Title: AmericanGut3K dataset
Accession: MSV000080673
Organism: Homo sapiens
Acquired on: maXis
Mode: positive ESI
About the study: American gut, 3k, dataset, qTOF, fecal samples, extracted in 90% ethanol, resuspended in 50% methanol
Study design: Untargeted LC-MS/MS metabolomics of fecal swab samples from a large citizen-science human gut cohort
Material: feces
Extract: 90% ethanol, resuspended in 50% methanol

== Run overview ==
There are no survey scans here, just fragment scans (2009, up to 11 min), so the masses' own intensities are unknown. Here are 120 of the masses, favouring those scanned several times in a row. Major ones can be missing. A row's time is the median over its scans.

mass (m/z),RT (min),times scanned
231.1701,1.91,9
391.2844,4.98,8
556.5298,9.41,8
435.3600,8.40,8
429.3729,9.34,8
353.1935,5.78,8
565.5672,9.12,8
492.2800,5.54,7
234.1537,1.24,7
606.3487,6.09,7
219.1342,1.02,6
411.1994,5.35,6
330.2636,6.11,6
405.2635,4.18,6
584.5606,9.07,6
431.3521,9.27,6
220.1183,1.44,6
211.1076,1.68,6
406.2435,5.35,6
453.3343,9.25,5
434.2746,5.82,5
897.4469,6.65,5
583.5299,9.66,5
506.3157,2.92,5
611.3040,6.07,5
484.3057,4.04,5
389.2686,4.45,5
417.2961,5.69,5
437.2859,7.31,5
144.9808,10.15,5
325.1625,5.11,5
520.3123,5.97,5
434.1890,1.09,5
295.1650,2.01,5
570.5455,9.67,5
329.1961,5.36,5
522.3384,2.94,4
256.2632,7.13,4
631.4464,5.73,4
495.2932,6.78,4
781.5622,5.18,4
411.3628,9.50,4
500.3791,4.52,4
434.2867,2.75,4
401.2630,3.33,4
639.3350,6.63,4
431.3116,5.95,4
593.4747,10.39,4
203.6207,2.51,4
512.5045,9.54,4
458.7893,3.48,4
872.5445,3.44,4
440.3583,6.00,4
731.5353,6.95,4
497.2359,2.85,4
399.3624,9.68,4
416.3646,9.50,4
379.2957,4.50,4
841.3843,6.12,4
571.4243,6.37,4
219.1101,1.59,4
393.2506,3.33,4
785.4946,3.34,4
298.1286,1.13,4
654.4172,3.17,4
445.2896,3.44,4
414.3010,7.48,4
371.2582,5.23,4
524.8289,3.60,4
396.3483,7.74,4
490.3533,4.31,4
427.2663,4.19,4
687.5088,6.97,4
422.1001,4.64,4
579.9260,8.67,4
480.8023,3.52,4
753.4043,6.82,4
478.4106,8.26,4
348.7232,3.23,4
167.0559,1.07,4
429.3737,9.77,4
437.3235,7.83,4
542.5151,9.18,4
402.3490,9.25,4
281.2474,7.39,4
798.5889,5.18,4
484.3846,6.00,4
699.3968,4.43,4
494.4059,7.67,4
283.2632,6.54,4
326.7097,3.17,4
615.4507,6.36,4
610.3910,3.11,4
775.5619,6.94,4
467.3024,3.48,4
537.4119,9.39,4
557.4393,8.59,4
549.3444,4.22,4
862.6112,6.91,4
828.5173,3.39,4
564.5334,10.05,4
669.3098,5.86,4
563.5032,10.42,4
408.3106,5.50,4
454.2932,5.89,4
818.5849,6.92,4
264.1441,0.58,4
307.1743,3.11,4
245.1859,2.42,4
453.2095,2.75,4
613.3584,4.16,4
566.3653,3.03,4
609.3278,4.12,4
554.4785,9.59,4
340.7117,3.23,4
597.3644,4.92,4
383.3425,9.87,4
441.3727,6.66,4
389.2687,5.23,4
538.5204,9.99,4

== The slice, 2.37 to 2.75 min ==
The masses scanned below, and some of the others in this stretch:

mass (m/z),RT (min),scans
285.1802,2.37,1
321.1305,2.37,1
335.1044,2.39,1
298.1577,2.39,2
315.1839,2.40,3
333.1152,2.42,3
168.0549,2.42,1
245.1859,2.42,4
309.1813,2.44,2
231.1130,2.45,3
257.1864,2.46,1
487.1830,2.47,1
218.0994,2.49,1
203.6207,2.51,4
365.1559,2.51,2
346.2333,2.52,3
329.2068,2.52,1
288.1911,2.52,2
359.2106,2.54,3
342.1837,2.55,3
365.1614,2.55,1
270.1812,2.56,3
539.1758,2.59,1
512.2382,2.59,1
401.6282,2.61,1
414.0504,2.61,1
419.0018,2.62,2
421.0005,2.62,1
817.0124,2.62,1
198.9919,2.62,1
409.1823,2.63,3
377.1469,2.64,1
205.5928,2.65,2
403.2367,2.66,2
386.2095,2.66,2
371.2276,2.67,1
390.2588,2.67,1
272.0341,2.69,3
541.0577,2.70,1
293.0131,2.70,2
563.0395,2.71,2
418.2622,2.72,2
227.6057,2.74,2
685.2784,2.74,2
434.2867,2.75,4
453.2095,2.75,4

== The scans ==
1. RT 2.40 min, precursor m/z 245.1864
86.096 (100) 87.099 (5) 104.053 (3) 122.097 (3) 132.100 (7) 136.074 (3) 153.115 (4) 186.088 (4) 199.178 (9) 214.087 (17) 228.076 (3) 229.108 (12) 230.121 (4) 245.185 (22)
Likely formula C12H24N2O3 ([M+H]+, ion C12H25N2O3+). Class: Carboxylic acids and derivatives. This scan alone may not settle the call.
Candidates for C12H24N2O3 [M+H]+, with the chance of each:
  Leucylleucine, CC(C)CC(N)C(=O)NC(CC(C)C)C(=O)O, p=0.24
  H-Leu-Ile-OH, CCC(C)C(NC(=O)C(N)CC(C)C)C(=O)O, p=0.07
  H-Ile-Leu-OH, CCC(C)C(N)C(=O)NC(CC(C)C)C(=O)O, p=0.05
  none of these, p=0.64
Fragment ions:
  86.096 = C5H12N+
  245.185 = C12H25N2O3+ (precursor)

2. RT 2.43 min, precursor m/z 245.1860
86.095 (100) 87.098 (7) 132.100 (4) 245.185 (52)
Likely formula C12H24N2O3 ([M+H]+, ion C12H25N2O3+). Class: Carboxylic acids and derivatives. This scan alone may not settle the call.
Candidates for C12H24N2O3 [M+H]+, with the chance of each:
  Leucylleucine, CC(C)CC(N)C(=O)NC(CC(C)C)C(=O)O, p=0.24
  H-Leu-Ile-OH, CCC(C)C(NC(=O)C(N)CC(C)C)C(=O)O, p=0.07
  H-Ile-Leu-OH, CCC(C)C(N)C(=O)NC(CC(C)C)C(=O)O, p=0.05
  none of these, p=0.64
Fragment ions:
  86.095 = C5H12N+
  245.185 = C12H25N2O3+ (precursor)

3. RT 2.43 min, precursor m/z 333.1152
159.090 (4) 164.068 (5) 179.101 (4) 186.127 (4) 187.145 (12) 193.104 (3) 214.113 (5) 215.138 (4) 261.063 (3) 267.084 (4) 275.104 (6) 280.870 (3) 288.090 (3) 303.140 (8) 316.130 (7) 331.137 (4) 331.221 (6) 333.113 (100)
Tentative composition C12H22NaO9+. This scan alone may not settle the call.

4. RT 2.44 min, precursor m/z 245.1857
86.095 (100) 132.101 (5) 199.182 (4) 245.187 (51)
Likely formula C12H24N2O3 ([M+H]+, ion C12H25N2O3+). Class: Carboxylic acids and derivatives. This scan alone may not settle the call.
Candidates for C12H24N2O3 [M+H]+, with the chance of each:
  Leucylleucine, CC(C)CC(N)C(=O)NC(CC(C)C)C(=O)O, p=0.24
  H-Leu-Ile-OH, CCC(C)C(NC(=O)C(N)CC(C)C)C(=O)O, p=0.07
  H-Ile-Leu-OH, CCC(C)C(N)C(=O)NC(CC(C)C)C(=O)O, p=0.05
  none of these, p=0.64
Fragment ions:
  86.095 = C5H12N+
  132.101 = C6H14NO2+
  245.187 = C12H25N2O3+ (precursor)

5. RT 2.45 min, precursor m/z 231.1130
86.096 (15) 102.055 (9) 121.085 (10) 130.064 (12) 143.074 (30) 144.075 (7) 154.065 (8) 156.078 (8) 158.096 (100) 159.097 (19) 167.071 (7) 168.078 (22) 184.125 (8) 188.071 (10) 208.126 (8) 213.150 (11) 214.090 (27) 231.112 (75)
Likely formula C13H14N2O2 ([M+H]+, ion C13H15N2O2+).

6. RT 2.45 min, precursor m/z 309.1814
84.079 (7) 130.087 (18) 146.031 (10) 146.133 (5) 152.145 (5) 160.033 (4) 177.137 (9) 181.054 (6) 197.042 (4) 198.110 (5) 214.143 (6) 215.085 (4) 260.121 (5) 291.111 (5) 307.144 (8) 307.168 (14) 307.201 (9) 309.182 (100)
Tentative composition C16H25N2O4+. This scan alone may not settle the call.

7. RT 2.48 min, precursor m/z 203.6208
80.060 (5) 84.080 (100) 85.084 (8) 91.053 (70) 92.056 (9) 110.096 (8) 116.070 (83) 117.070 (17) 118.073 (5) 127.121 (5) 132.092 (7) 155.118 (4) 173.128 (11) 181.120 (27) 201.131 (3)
No annotation.

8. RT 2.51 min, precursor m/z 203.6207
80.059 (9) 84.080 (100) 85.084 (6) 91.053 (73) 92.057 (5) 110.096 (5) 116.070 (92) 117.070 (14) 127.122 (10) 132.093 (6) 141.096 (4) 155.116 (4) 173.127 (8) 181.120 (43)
No confident match or formula.

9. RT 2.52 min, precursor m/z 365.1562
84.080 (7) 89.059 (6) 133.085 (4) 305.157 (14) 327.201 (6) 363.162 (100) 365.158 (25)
Low-mass fragments fit 89.059 C4H9O2+, 84.080 C5H10N+.

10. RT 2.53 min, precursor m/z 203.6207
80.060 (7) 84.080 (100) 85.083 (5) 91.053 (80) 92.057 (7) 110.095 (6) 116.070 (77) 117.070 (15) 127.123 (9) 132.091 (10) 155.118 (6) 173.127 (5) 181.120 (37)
Not annotated.

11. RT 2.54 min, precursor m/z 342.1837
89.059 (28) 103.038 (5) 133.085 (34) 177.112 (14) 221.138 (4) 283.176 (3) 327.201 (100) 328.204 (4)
Probably not a sample metabolite as such: magnesium adduct ion, MgC18H28N3S+.

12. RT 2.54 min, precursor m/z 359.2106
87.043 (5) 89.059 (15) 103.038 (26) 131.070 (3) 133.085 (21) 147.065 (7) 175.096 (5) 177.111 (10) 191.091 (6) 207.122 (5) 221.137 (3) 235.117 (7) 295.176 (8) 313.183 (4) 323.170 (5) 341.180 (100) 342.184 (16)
Probably not a sample metabolite as such: magnesium adduct ion, MgC17H35O4S+.

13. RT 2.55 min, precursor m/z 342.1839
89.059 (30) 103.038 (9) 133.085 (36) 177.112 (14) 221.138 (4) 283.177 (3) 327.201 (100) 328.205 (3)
Probably not a sample metabolite as such: magnesium adduct ion, MgC18H28N3S+.

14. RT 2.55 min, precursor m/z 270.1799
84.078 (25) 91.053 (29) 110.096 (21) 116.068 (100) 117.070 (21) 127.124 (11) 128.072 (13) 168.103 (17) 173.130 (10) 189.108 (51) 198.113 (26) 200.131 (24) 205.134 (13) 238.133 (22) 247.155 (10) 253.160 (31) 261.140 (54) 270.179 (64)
Low-mass fragments fit 110.096 C7H12N+, 91.053 C7H7+.

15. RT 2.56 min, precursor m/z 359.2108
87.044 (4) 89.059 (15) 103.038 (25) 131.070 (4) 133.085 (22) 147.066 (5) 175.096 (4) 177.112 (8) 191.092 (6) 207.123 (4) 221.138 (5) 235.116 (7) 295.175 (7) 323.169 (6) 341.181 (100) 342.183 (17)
Probably not a sample metabolite as such: magnesium adduct ion, MgC17H35O4S+.

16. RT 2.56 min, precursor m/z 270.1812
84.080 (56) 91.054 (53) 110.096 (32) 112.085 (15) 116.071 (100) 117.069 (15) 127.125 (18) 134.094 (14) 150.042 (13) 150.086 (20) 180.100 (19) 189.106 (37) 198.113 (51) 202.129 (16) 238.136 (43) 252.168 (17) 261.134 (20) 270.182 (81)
Tentative composition C13H24N3O3+. Another ion of the same compound would help confirm this.
Fragment ions:
  84.080 = C5H10N+
  91.054 = C7H7+
  110.096 = C7H12N+
  116.071 = C5H10NO2+
  117.069 = C9H9+
  150.086 = C4H12N3O3+
  180.100 = C10H14NO2+ loss of C3H10N2O
  198.113 = C10H16NO3+ loss of C3H8N2
  252.168 = C13H22N3O2+ loss of H2O
  270.182 = C13H24N3O3+ (precursor)

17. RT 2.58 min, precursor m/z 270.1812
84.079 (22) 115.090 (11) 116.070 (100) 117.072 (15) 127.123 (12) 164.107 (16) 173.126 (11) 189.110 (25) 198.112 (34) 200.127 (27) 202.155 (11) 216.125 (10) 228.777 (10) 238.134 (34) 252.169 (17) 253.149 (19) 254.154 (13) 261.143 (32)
Tentative composition C13H24N3O3+.
Fragment ions:
  84.079 = C5H10N+
  116.070 = C5H10NO2+
  127.123 = C7H15N2+
  164.107 = C10H14NO+
  198.112 = C10H16NO3+ loss of C3H8N2
  200.127 = C10H18NO3+ loss of C3H6N2
  202.155 = C9H20N3O2+ loss of C4H4O
  216.125 = C13H16N2O+•
  252.169 = C13H22N3O2+ loss of H2O

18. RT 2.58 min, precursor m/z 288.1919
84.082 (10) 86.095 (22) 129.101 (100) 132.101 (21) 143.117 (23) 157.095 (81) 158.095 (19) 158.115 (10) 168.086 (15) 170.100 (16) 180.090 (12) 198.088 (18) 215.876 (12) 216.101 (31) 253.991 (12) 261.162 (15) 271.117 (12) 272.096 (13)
The ion is C13H26N3O4+. This scan alone may not settle the call.

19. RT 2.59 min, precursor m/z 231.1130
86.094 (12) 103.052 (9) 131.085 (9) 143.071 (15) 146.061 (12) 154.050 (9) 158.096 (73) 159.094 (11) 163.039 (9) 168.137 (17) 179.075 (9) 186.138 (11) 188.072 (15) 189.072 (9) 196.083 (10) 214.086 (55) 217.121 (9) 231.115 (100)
Ranked ion formulas (unconfirmed): C13H15N2O2+, score 0.70. The first would be C13H14N2O2 as [M+H]+. If C13H15N2O2+: peaks explained: 214.086 C13H12NO2+, 158.096 C11H12N+, 131.085 C10H11+. Losses from the precursor: NH3 to 214.086.

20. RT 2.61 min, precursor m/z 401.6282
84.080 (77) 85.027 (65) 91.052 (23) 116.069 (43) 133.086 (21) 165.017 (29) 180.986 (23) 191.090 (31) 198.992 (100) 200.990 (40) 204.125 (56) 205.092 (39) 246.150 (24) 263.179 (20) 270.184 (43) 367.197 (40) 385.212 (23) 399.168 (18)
Low-mass fragments fit 133.086 C6H13O3+, 116.069 C5H10NO2+, 84.080 C5H10N+.

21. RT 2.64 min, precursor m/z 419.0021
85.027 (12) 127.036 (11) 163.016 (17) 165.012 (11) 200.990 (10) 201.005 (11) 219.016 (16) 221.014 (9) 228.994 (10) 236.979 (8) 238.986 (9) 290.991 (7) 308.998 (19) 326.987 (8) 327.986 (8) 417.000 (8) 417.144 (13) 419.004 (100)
Tentative composition C12H19Cl3NaO8+. This scan alone may not settle the call.

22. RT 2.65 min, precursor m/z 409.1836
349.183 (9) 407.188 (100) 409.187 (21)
Tentative composition C16H34KO9+. Another ion of the same compound would help confirm this. Some main peaks are unassigned, so the spectrum may be mixed.

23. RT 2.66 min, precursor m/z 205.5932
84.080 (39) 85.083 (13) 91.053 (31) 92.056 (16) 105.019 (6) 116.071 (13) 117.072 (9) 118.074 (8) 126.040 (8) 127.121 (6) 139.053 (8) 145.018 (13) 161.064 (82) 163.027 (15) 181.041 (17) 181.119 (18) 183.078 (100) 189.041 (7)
No confident match or formula.

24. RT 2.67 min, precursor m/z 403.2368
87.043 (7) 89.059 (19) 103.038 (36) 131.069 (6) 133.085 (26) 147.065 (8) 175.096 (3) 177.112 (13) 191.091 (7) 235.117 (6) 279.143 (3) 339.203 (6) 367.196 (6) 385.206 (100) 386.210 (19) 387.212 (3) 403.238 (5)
Probably not a sample metabolite as such: magnesium adduct ion, MgC14H36N4O6Na+.

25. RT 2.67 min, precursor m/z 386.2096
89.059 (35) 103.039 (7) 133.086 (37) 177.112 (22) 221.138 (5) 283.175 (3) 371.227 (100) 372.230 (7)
Low-mass fragments fit 103.039 C4H7O3+, 89.059 C4H9O2+.

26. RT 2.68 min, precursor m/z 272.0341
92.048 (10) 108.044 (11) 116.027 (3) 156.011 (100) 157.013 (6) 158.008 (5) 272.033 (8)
[M+H]+ of C9H10N4O2S2, probably sulfamethizole, Cc1nnc(NS(=O)(=O)c2ccc(N)cc2)s1. The selected precursor is its M+1 isotope peak.

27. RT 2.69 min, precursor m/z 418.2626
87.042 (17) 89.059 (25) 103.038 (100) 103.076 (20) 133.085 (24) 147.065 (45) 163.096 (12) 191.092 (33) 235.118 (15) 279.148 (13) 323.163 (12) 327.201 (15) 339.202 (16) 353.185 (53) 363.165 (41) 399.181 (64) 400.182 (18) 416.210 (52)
Tentative composition C21H40NO5S+. This spectrum alone may not be enough to confirm it.

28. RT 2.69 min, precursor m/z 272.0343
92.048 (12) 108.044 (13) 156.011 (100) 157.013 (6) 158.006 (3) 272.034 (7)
[M+H]+ of C9H10N4O2S2, probably sulfamethizole, Cc1nnc(NS(=O)(=O)c2ccc(N)cc2)s1. The selected precursor is its M+1 isotope peak.

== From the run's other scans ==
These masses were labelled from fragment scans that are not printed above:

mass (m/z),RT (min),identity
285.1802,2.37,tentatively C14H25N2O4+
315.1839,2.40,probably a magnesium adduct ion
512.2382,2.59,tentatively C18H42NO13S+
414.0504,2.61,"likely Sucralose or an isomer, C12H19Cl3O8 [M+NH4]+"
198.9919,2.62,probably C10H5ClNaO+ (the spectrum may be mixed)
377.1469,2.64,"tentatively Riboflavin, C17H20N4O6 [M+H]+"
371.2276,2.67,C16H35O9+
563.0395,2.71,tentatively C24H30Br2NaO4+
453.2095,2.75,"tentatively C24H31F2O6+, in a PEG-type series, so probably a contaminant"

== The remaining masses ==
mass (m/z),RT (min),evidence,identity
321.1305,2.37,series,"likely a PEG-type polymer or detergent, one of a series 44.026 Da apart in neutral mass"
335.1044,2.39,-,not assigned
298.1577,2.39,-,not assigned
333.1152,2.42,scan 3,tentatively C12H22NaO9+
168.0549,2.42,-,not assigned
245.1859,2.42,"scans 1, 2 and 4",probably C12H24N2O3 [M+H]+
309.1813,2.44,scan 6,tentatively C16H25N2O4+
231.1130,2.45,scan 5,probably C13H14N2O2 [M+H]+
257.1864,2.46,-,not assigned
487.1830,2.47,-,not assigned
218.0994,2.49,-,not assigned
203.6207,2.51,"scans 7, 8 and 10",not assigned
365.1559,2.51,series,"likely a PEG-type polymer or detergent, one of a series 44.026 Da apart in neutral mass"
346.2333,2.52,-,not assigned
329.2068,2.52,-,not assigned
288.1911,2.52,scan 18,probably C13H26N3O4+
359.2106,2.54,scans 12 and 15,probably a magnesium adduct ion
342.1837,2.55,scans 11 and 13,probably a magnesium adduct ion
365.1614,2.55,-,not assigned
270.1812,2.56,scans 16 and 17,tentatively C13H24N3O3+
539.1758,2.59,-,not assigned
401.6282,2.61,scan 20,not assigned
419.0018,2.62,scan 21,tentatively C12H19Cl3NaO8+
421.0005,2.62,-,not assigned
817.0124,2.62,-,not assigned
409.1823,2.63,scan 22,"tentatively C16H34KO9+ (the spectrum may be mixed), in a PEG-type series, so probably a contaminant"
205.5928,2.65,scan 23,not assigned
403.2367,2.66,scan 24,probably a magnesium adduct ion
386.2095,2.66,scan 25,not assigned
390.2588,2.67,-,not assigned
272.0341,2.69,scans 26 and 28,perhaps an isotope peak of C9H11N4O2S2+
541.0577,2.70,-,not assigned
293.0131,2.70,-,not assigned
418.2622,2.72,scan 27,tentatively C21H40NO5S+
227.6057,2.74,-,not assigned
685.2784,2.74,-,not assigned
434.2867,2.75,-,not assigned